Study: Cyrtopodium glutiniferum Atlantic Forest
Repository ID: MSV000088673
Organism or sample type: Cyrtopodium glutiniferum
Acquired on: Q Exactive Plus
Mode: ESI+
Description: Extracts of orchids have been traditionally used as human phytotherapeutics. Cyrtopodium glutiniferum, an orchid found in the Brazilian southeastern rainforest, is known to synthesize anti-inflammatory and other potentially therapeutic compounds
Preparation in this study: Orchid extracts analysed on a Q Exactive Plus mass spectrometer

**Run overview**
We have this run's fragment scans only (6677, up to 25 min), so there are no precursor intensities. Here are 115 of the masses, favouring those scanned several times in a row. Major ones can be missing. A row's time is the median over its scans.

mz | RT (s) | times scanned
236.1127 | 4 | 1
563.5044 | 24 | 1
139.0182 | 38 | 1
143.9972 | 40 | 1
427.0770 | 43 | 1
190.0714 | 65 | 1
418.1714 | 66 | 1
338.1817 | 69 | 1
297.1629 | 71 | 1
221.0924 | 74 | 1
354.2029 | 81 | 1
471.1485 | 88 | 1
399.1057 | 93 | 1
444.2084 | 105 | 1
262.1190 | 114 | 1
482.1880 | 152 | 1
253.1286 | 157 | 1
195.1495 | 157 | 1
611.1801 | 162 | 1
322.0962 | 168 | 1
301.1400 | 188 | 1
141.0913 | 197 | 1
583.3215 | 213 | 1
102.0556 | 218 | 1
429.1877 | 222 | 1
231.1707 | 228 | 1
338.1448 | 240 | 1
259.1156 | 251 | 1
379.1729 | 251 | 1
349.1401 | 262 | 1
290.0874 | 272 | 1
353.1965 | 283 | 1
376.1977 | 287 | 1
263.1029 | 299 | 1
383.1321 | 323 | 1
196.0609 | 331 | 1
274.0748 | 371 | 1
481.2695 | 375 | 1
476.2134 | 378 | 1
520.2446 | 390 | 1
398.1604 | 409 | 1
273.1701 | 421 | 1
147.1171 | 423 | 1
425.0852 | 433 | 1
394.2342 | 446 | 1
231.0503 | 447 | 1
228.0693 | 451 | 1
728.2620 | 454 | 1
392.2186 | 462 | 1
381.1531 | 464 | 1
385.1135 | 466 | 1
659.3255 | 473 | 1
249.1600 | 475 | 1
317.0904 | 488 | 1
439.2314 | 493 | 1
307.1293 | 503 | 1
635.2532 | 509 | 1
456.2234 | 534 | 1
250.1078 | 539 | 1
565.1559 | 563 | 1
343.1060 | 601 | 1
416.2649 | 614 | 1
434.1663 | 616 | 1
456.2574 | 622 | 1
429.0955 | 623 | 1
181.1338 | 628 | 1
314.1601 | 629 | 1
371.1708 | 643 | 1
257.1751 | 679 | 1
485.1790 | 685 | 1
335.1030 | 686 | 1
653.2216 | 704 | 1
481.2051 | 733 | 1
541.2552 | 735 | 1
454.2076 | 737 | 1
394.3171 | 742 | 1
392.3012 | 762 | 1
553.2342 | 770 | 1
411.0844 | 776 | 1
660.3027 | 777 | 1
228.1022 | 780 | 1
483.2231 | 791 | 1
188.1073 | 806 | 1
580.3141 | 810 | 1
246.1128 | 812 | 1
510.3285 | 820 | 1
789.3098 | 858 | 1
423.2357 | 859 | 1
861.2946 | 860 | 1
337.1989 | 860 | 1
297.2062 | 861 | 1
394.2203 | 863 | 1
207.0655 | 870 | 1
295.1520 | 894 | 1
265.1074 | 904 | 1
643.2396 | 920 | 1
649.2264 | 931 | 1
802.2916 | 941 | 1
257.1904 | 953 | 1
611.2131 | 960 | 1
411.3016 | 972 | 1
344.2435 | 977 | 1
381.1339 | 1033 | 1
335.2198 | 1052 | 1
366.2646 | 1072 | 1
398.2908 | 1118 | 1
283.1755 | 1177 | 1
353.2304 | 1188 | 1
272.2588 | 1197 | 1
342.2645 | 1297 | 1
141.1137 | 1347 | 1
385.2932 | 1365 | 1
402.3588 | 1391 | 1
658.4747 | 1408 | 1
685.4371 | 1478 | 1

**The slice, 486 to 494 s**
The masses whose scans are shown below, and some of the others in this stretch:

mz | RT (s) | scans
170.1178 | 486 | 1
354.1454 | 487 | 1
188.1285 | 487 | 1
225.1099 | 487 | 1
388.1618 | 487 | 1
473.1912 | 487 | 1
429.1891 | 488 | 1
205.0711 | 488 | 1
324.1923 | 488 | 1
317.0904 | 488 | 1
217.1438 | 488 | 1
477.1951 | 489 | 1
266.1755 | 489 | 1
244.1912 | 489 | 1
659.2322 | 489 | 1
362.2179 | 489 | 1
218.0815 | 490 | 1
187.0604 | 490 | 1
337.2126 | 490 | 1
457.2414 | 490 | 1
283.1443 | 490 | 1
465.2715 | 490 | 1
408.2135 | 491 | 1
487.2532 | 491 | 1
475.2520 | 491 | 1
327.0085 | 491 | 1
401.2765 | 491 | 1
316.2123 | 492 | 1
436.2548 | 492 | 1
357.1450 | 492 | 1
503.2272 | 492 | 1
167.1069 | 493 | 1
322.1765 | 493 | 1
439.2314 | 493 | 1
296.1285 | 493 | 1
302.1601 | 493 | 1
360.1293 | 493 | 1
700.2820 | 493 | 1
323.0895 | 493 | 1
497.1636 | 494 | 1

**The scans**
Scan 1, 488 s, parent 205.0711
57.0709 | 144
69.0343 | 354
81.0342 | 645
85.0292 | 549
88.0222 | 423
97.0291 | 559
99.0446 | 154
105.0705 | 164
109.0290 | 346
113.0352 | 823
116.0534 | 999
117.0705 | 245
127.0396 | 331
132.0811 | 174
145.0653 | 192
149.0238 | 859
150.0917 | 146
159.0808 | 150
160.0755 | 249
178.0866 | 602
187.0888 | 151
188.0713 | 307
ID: Composition C8H13O6+; not identified further.

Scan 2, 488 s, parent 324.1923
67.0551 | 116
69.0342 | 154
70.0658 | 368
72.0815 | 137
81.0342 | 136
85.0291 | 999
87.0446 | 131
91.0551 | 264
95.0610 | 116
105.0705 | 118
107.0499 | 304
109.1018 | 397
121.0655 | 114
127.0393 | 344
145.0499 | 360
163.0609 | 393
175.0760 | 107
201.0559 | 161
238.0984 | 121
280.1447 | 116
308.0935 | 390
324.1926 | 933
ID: By mass alone: 127.0393 C6H7O3+, 121.0655 C8H9O+, 109.1018 C8H13+, 107.0499 C7H7O+, 105.0705 C8H9+, 95.0610 C5H7N2+, 91.0551 C7H7+, 87.0446 C4H7O2+, 85.0291 C4H5O2+, 81.0342 C5H5O+, 72.0815 C4H10N+, 70.0658 C4H8N+, 69.0342 C4H5O+, 67.0551 C5H7+. Often a marker: 91.0551 (benzyl or tropylium), 70.0658 (proline immonium); isomers are possible.

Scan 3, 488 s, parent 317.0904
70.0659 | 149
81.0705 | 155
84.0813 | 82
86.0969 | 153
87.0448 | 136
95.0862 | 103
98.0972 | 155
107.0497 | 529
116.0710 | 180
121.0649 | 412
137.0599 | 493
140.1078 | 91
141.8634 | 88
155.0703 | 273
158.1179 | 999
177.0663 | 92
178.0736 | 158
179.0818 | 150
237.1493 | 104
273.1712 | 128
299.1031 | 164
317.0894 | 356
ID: Tentative composition C14H18KN2O4+. This ion alone may not settle the call. Confidence 0.64.
Fragment ions:
- 70.0659: C4H8N+
- 81.0705: C6H9+
- 84.0813: C5H10N+
- 86.0969: C5H12N+
- 87.0448: C4H7O2+
- 95.0862: C7H11+
- 98.0972: C6H12N+
- 107.0497: C7H7O+
- 116.0710: C5H10NO2+
- 121.0649: C8H9O+ (C6H9KN2O3 lost)
- 137.0599: C8H9O2+ (C6H9KN2O2 lost)
- 140.1078: C8H14NO+ (C6H4KNO3 lost)
- 155.0703: C8H11O3+ (C6H7KN2O lost)
- 158.1179: C8H16NO2+ (C6H2KNO2 lost)
- 177.0663: C9H9N2O2+ (C5H9KO2 lost)
- 179.0818: C9H11N2O2+ (C5H7KO2 lost)
- 317.0894: C14H18KN2O4+ precursor

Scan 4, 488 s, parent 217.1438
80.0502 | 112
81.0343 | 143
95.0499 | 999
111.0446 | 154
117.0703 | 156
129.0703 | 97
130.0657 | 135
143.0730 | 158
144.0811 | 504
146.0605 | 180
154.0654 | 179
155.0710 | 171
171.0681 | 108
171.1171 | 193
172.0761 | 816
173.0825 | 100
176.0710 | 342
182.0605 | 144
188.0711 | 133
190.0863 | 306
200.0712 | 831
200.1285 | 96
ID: Tentative composition C11H21O4+. Much of the strong signal is not assigned to this ion.

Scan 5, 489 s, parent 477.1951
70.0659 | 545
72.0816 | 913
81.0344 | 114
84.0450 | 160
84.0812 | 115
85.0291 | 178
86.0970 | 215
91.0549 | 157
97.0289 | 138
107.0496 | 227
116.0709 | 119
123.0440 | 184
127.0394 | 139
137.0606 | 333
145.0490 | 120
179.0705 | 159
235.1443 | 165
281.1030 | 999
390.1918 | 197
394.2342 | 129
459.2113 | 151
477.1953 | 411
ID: By mass alone: 137.0606 C8H9O2+, 127.0394 C6H7O3+, 116.0709 C5H10NO2+, 107.0496 C7H7O+, 97.0289 C5H5O2+, 91.0549 C7H7+, 86.0970 C5H12N+, 85.0291 C4H5O2+, 84.0812 C5H10N+, 84.0450 C4H6NO+, 81.0344 C5H5O+, 72.0816 C4H10N+, 70.0659 C4H8N+. Often a marker: 91.0549 (benzyl or tropylium), 86.0970 (leucine or isoleucine immonium), 84.0450 (glutamate or glutamine fragment); isomers are possible.

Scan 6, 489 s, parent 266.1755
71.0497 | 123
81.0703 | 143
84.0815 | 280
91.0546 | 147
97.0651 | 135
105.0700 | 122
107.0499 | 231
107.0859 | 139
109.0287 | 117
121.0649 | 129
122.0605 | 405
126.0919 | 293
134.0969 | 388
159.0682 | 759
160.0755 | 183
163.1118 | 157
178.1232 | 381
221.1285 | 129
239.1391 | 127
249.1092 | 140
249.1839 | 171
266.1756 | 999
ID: Tentative composition C15H24NO3+. Confidence 0.86.
Fragment ions:
- 71.0497: C4H7O+ (C11H17NO2 lost)
- 81.0703: C6H9+ (C9H15NO3 lost)
- 91.0546: C7H7+ (C8H17NO3 lost)
- 97.0651: C6H9O+ (C9H15NO2 lost)
- 105.0700: C8H9+ (C7H15NO3 lost)
- 107.0499: C7H7O+ (C8H17NO2 lost)
- 107.0859: C8H11+ (C7H13NO3 lost)
- 109.0287: C6H5O2+ (C9H19NO lost)
- 121.0649: C8H9O+ (C7H15NO2 lost)
- 163.1118: C11H15O+ (C4H9NO2 lost)
- 178.1232: C11H16NO+ (C4H8O2 lost)
- 266.1756: C15H24NO3+ precursor

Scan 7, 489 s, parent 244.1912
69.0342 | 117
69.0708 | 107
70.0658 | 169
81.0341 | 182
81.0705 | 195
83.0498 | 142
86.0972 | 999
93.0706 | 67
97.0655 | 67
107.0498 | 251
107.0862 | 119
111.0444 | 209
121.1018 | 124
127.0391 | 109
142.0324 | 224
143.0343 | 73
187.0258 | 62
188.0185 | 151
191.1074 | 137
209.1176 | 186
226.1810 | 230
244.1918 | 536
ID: Composition C13H26NO3+; not identified further. Confidence 0.99.
Fragment ions:
- 69.0342: C4H5O+ (C9H21NO2 lost)
- 69.0708: C5H9+ (C8H17NO3 lost)
- 70.0658: C4H8N+ (C9H18O3 lost)
- 81.0341: C5H5O+
- 81.0705: C6H9+ (C7H17NO3 lost)
- 83.0498: C5H7O+ (C8H19NO2 lost)
- 86.0972: C5H12N+ (C8H14O3 lost)
- 93.0706: C7H9+
- 97.0655: C6H9O+ (C7H17NO2 lost)
- 107.0498: C7H7O+
- 107.0862: C8H11+
- 111.0444: C6H7O2+
- 121.1018: C9H13+
- 127.0391: C6H7O3+
- 226.1810: C13H24NO2+ (H2O lost)
- 244.1918: C13H26NO3+ precursor

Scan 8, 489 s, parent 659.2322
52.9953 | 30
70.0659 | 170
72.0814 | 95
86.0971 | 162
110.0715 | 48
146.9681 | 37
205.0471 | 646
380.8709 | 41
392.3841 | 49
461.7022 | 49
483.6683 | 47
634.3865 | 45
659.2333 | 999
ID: By mass alone: 110.0715 C5H8N3+, 86.0971 C5H12N+, 72.0814 C4H10N+, 70.0659 C4H8N+. Often a marker: 86.0971 (leucine or isoleucine immonium), 70.0659 (proline immonium); isomers are possible.

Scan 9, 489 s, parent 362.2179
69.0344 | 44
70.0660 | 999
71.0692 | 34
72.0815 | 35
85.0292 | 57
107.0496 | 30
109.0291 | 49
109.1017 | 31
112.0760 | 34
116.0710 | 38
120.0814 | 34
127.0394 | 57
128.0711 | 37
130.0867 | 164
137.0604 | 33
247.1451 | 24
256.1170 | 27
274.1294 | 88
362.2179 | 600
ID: Formula candidates: C17H32NO7+ 0.85. Assuming C17H32NO7+: fragments: 274.1294 C12H20NO6+, 127.0394 C6H7O3+, 109.0291 C6H5O2+, 85.0292 C4H5O2+, 69.0344 C4H5O+.

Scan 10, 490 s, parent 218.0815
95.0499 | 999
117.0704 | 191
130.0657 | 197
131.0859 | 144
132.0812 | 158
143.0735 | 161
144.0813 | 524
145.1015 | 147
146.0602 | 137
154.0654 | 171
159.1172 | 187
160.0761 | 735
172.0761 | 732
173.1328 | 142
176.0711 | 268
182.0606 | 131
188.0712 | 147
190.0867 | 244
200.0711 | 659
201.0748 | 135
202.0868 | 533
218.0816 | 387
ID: Composition C12H12NO3+; not identified further. Confidence 0.99.
Fragment ions:
- 95.0499: C6H7O+ (C6H5NO2 lost)
- 117.0704: C9H9+ (C3H3NO3 lost)
- 130.0657: C9H8N+ (C3H4O3 lost)
- 131.0859: C10H11+ (C2HNO3 lost)
- 132.0812: C9H10N+ (C3H2O3 lost)
- 143.0735: C10H9N+•
- 144.0813: C10H10N+ (C2H2O3 lost)
- 146.0602: C9H8NO+ (C3H4O2 lost)
- 154.0654: C11H8N+ (CH2O2 + H2O lost)
- 160.0761: C10H10NO+ (C2H2O2 lost)
- 172.0761: C11H10NO+ (CH2O2 lost)
- 176.0711: C10H10NO2+ (C2H2O lost)
- 182.0606: C12H8NO+ (2 H2O lost)
- 188.0712: C11H10NO2+ (CH2O lost)
- 190.0867: C11H12NO2+ (CO lost)
- 200.0711: C12H10NO2+ (H2O lost)
- 218.0816: C12H12NO3+ precursor

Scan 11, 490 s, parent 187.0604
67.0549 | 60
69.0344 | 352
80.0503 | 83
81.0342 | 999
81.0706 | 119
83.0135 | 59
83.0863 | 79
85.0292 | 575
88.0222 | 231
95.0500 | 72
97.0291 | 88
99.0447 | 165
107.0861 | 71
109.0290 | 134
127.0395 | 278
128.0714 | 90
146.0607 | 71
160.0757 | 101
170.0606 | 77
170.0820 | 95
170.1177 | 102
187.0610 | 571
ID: Composition C8H11O5+; not identified further. Confidence 1.00.
Fragment ions:
- 67.0549: C5H7+ (C3H4O5 lost)
- 69.0344: C4H5O+ (C4H6O4 lost)
- 81.0342: C5H5O+ (C3H6O4 lost)
- 81.0706: C6H9+ (C2H2O5 lost)
- 83.0135: C4H3O2+ (C4H8O3 lost)
- 85.0292: C4H5O2+ (C4H6O3 lost)
- 95.0500: C6H7O+ (C2H4O4 lost)
- 97.0291: C5H5O2+ (C3H6O3 lost)
- 99.0447: C5H7O2+ (C3H4O3 lost)
- 109.0290: C6H5O2+ (C2H6O3 lost)
- 127.0395: C6H7O3+ (C2H4O2 lost)
- 187.0610: C8H11O5+ precursor
Chance of each structure:
- CC(=O)OC1C2OCC(O2)C(O)C1O as [M+H-H2O]+: 0.15
- CC(=O)OC1C(O)C2COC(O2)C1O as [M+H-H2O]+: 0.12
- CC(=O)OC1C2OCC(O2)C2OC21 as [M+H]+: 0.03
- other: 0.70

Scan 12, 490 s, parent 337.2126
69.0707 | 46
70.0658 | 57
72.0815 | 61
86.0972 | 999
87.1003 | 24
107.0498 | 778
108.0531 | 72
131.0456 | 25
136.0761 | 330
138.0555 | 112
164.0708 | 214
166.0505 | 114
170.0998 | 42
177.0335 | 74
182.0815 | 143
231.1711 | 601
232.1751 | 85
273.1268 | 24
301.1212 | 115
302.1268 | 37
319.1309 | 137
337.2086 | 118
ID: Likely formula C18H28N2O4 ([M+H]+, ion C18H29N2O4+). Confidence 0.97.
Fragment ions:
- 69.0707: C5H9+
- 70.0658: C4H8N+
- 72.0815: C4H10N+
- 86.0972: C5H12N+
- 107.0498: C7H7O+
- 136.0761: C8H10NO+
- 138.0555: C7H8NO2+ (C11H21NO2 lost)
- 164.0708: C9H10NO2+ (C9H19NO2 lost)
- 166.0505: C8H8NO3+ (C10H21NO lost)
- 182.0815: C9H12NO3+ (C9H17NO lost)
- 231.1711: C11H23N2O3+ (C7H6O lost)

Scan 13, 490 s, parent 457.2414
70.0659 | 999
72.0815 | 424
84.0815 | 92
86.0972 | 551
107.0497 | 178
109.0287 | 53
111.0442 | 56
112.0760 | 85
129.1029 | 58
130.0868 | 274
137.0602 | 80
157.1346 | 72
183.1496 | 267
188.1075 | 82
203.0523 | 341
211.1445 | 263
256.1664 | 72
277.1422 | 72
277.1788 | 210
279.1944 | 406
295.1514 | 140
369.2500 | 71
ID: Tentative composition C19H33N6O7+. This spectrum alone may not be enough to confirm it. Confidence 0.72.
Fragment ions:
- 70.0659: C4H8N+
- 72.0815: C4H10N+
- 84.0815: C5H10N+
- 86.0972: C5H12N+
- 107.0497: C7H7O+
- 109.0287: C6H5O2+
- 111.0442: C6H7O2+
- 112.0760: C6H10NO+
- 129.1029: C6H13N2O+
- 130.0868: C6H12NO2+
- 137.0602: C8H9O2+
- 157.1346: C8H17N2O+
- 183.1496: C10H19N2O+
- 188.1075: C12H14NO+
- 211.1445: C11H19N2O2+
- 256.1664: C12H22N3O3+
- 277.1422: C12H17N6O2+ (C7H16O5 lost)
- 277.1788: C13H21N6O+ (C6H12O6 lost)
- 279.1944: C13H23N6O+ (C6H10O6 lost)
- 295.1514: C11H23N2O7+ (C8H10N4 lost)

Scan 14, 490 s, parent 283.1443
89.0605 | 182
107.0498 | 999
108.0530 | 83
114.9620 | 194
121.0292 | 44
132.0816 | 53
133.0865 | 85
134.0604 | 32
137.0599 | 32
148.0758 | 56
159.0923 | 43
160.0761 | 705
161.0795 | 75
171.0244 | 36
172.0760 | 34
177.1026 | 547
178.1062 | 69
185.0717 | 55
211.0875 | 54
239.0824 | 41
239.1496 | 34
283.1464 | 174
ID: Likely formula C17H18N2O2 ([M+H]+, ion C17H19N2O2+). Confidence 0.98.
Fragment ions:
- 107.0498: C7H7O+ (C10H12N2O lost)
- 121.0292: C7H5O2+ (C10H14N2 lost)
- 132.0816: C9H10N+ (C8H9NO2 lost)
- 148.0758: C9H10NO+ (C8H9NO lost)
- 159.0923: C10H11N2+ (C7H8O2 lost)
- 160.0761: C10H10NO+ (C7H9NO lost)
- 177.1026: C10H13N2O+ (C7H6O lost)
- 185.0717: C11H9N2O+ (C6H10O lost)
- 211.0875: C13H11N2O+ (C4H8O lost)
- 239.0824: C14H11N2O2+ (C3H8 lost)
- 283.1464: C17H19N2O2+ precursor
Chance of each structure for C17H18N2O2 [M+H]+:
- Oc1ccc(CNCCc2c[nH]c3ccc(O)cc23)cc1 (in silico): 0.14
- other: 0.86

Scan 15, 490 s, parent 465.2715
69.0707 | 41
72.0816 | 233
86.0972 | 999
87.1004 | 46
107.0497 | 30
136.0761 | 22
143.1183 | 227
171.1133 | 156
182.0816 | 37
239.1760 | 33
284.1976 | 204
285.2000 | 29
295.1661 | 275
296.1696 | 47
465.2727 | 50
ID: Likely formula C23H36N4O6 ([M+H]+, ion C23H37N4O6+). Confidence 0.99.
Fragment ions:
- 69.0707: C5H9+
- 72.0816: C4H10N+
- 86.0972: C5H12N+
- 143.1183: C7H15N2O+
- 171.1133: C8H15N2O2+
- 284.1976: C14H26N3O3+ (C9H11NO3 lost)
- 295.1661: C15H23N2O4+ (C8H14N2O2 lost)
- 465.2727: C23H37N4O6+ precursor

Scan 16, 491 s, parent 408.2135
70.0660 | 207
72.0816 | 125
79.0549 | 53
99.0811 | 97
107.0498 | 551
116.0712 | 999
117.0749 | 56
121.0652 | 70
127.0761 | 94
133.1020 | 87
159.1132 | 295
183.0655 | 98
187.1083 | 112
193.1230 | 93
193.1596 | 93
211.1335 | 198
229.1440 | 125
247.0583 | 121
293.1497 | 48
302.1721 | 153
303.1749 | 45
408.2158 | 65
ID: Likely formula C20H29N3O6 ([M+H]+, ion C20H30N3O6+). Confidence 0.93.
Fragment ions:
- 70.0660: C4H8N+
- 72.0816: C4H10N+
- 79.0549: C6H7+
- 99.0811: C6H11O+
- 107.0498: C7H7O+
- 116.0712: C5H10NO2+
- 121.0652: C8H9O+
- 127.0761: C7H11O2+
- 133.1020: C10H13+
- 159.1132: C7H15N2O2+
- 183.0655: C9H11O4+
- 187.1083: C8H15N2O3+
- 193.1230: C12H17O2+
- 193.1596: C13H21O+
- 211.1335: C12H19O3+ (C8H11N3O3 lost)
- 229.1440: C12H21O4+ (C8H9N3O2 lost)
- 302.1721: C13H24N3O5+ (C7H6O lost)
- 408.2158: C20H30N3O6+ precursor

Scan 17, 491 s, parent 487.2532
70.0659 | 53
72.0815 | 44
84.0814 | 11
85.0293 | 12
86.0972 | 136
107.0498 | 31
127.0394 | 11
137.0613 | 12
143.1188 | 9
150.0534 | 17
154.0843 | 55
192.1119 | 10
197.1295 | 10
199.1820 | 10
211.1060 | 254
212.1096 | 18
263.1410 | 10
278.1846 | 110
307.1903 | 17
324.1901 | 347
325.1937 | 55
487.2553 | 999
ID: Elutes with scan 15, and together they fit one molecule, C23H36N4O6, as [M+H]+ there and [M+Na]+ here. That would make the ion C23H36N4NaO6+.
Fragment ions:
- 70.0659: C4H8N+
- 72.0815: C4H10N+
- 86.0972: C5H12N+
- 107.0498: C7H7O+
- 150.0534: C6H9NNaO2+
- 154.0843: C6H13NNaO2+
- 211.1060: C8H16N2NaO3+
- 278.1846: C13H25N3NaO2+
- 324.1901: C14H27N3NaO4+ (C9H9NO2 lost)
- 487.2553: C23H36N4NaO6+ precursor

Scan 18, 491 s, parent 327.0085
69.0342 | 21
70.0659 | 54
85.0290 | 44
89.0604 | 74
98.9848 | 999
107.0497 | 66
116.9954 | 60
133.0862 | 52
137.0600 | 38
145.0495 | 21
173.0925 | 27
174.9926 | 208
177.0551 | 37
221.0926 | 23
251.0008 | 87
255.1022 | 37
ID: Composition C9H19Cl3O4P+; not identified further.

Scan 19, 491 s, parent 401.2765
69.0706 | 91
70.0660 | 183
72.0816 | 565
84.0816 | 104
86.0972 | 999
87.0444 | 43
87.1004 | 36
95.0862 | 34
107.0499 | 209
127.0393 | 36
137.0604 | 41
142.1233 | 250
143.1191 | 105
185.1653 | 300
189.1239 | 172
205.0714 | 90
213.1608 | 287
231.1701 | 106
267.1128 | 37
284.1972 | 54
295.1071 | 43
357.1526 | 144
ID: Likely formula C19H36N4O5 ([M+H]+, ion C19H37N4O5+). Confidence 0.93.
Fragment ions:
- 69.0706: C5H9+
- 70.0660: C4H8N+
- 72.0816: C4H10N+
- 84.0816: C5H10N+
- 86.0972: C5H12N+
- 87.0444: C4H7O2+
- 107.0499: C7H7O+
- 137.0604: C8H9O2+
- 142.1233: C8H16NO+
- 143.1191: C7H15N2O+
- 185.1653: C10H21N2O+
- 189.1239: C8H17N2O3+
- 213.1608: C11H21N2O2+ (C8H16N2O3 lost)

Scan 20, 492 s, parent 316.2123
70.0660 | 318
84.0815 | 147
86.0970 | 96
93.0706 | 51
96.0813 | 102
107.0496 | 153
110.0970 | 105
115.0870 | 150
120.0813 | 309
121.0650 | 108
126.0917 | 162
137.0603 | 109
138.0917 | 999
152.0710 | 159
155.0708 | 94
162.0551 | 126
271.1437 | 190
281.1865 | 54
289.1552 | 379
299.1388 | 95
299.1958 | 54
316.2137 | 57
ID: Tentative composition C16H30NO5+. This ion alone may not settle the call. Confidence 0.62.
Fragment ions:
- 70.0660: C4H8N+
- 84.0815: C5H10N+
- 86.0970: C5H12N+
- 93.0706: C7H9+
- 96.0813: C6H10N+
- 107.0496: C7H7O+
- 110.0970: C7H12N+
- 120.0813: C8H10N+
- 121.0650: C8H9O+
- 126.0917: C7H12NO+ (C9H18O4 lost)
- 137.0603: C8H9O2+
- 138.0917: C8H12NO+ (C8H18O4 lost)
- 152.0710: C8H10NO2+
- 155.0708: C8H11O3+ (C8H19NO2 lost)
- 162.0551: C9H8NO2+
- 316.2137: C16H30NO5+ precursor

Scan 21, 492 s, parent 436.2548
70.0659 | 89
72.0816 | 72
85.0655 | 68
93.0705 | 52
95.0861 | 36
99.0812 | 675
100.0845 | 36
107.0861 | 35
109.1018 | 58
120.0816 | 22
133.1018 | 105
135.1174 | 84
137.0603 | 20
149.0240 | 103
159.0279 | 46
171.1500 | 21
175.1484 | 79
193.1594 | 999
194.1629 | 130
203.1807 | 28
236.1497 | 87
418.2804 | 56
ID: Formula candidates: C20H38NO9+ 0.61. Assuming C20H38NO9+: assigned product ions: 236.1497 C10H22NO5+, 193.1594 C13H21O+, 175.1484 C13H19+, 149.0240 C8H5O3+, 135.1174 C10H15+, 133.1018 C10H13+, 109.1018 C8H13+, 99.0812 C6H11O+, 93.0705 C7H9+, 85.0655 C5H9O+.

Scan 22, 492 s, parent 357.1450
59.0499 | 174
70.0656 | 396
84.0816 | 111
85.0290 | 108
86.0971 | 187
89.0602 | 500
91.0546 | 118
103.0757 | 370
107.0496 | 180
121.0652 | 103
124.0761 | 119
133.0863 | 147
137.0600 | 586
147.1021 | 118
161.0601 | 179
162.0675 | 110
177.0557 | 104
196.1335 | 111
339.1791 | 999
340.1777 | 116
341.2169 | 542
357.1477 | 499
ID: Tentative composition C19H21N2O5+. Confidence 0.90.
Fragment ions:
- 59.0499: C3H7O+
- 70.0656: C4H8N+
- 84.0816: C5H10N+
- 85.0290: C4H5O2+
- 86.0971: C5H12N+
- 91.0546: C7H7+
- 103.0757: C5H11O2+
- 107.0496: C7H7O+
- 121.0652: C8H9O+
- 124.0761: C7H10NO+
- 137.0600: C8H9O2+
- 147.1021: C7H15O3+
- 161.0601: C10H9O2+ (C9H12N2O3 lost)
- 162.0675: C10H10O2+•
- 177.0557: C10H9O3+ (C9H12N2O2 lost)
- 357.1477: C19H21N2O5+ precursor

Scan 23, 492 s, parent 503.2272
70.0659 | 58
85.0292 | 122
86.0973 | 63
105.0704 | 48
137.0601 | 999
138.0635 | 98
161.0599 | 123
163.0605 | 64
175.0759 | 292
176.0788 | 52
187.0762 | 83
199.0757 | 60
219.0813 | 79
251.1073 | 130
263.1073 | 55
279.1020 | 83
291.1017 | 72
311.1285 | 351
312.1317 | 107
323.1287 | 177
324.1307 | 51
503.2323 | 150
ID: Elutes with scan 15, and together they fit one molecule, C23H36N4O6, as [M+H]+ there and [M+K]+ here. So this ion is probably C23H36KN4O6+.
Fragment ions:
- 70.0659: C4H8N+
- 85.0292: C4H5O2+
- 86.0973: C5H12N+
- 105.0704: C8H9+
- 137.0601: C8H9O2+
- 161.0599: C10H9O2+
- 163.0605: C6H11O5+
- 175.0759: C11H11O2+
- 187.0762: C12H11O2+
- 199.0757: C13H11O2+
- 219.0813: C16H11O+
- 251.1073: C17H15O2+
- 263.1073: C18H15O2+
- 279.1020: C14H16KN4+
- 291.1017: C14H20KO4+
- 311.1285: C15H20KN4O+ (C8H16O5 lost)
- 503.2323: C23H36KN4O6+ precursor

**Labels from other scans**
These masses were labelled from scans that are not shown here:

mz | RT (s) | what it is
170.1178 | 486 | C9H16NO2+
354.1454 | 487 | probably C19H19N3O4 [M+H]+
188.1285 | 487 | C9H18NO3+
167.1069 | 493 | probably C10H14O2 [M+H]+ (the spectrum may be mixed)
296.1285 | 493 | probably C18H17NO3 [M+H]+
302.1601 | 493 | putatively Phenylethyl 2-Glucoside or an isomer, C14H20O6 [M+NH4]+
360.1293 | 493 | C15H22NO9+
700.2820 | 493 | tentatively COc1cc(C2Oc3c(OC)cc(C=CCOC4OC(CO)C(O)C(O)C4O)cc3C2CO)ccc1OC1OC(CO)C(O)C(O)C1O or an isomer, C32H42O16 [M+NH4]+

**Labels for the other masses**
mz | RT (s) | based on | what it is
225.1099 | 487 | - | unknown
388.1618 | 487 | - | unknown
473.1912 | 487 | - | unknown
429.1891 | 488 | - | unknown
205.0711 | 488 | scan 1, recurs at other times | probably C8H13O6+ (perhaps background, or a peak's tail)
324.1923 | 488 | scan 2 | unknown
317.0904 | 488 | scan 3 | tentatively C14H18KN2O4+
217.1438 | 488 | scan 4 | tentatively C11H21O4+ (the spectrum may be mixed)
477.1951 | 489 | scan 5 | unknown
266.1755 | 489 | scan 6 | tentatively C15H24NO3+
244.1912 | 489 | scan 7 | C13H26NO3+
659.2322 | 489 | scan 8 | unknown
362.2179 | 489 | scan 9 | unknown
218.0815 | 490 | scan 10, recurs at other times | C12H12NO3+ (perhaps background, or a peak's tail)
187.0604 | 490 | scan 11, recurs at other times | C8H11O5+ (perhaps background, or a peak's tail)
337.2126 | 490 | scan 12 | probably C18H28N2O4 [M+H]+
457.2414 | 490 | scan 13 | tentatively C19H33N6O7+
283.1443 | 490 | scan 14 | probably C17H18N2O2 [M+H]+
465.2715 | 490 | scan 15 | probably C23H36N4O6 [M+H]+
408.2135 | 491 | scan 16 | probably C20H29N3O6 [M+H]+
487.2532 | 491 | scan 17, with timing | probably [M+Na]+ of the molecule that gives 465.2715 (C23H36N4O6)
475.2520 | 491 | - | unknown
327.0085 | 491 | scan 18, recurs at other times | probably C9H19Cl3O4P+ (perhaps background, or a peak's tail)
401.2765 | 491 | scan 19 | probably C19H36N4O5 [M+H]+
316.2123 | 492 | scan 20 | tentatively C16H30NO5+
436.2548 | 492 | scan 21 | unknown
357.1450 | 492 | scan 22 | tentatively C19H21N2O5+
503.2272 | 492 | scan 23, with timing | probably [M+K]+ of the molecule that gives 465.2715 (C23H36N4O6)
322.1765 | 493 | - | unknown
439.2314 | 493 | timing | probably [M+K]+ of the molecule that gives 401.2765 (C19H36N4O5)
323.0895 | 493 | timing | probably [M+K]+ of the molecule that gives 302.1601 (putatively Phenylethyl 2-Glucoside or an isomer)
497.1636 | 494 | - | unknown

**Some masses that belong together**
- At 490 s, 3 masses probably come from one molecule, C23H36N4O6: 465.2715 [M+H]+, 487.2532 [M+Na]+ and 503.2272 [M+K]+.
- At 491 s, 2 masses probably come from one molecule, C19H36N4O5: 401.2765 [M+H]+ and 439.2314 [M+K]+.
- At 493 s, 2 masses probably come from one molecule, putatively Phenylethyl 2-Glucoside or an isomer (C14H20O6): 302.1601 [M+NH4]+ and 323.0895 [M+K]+.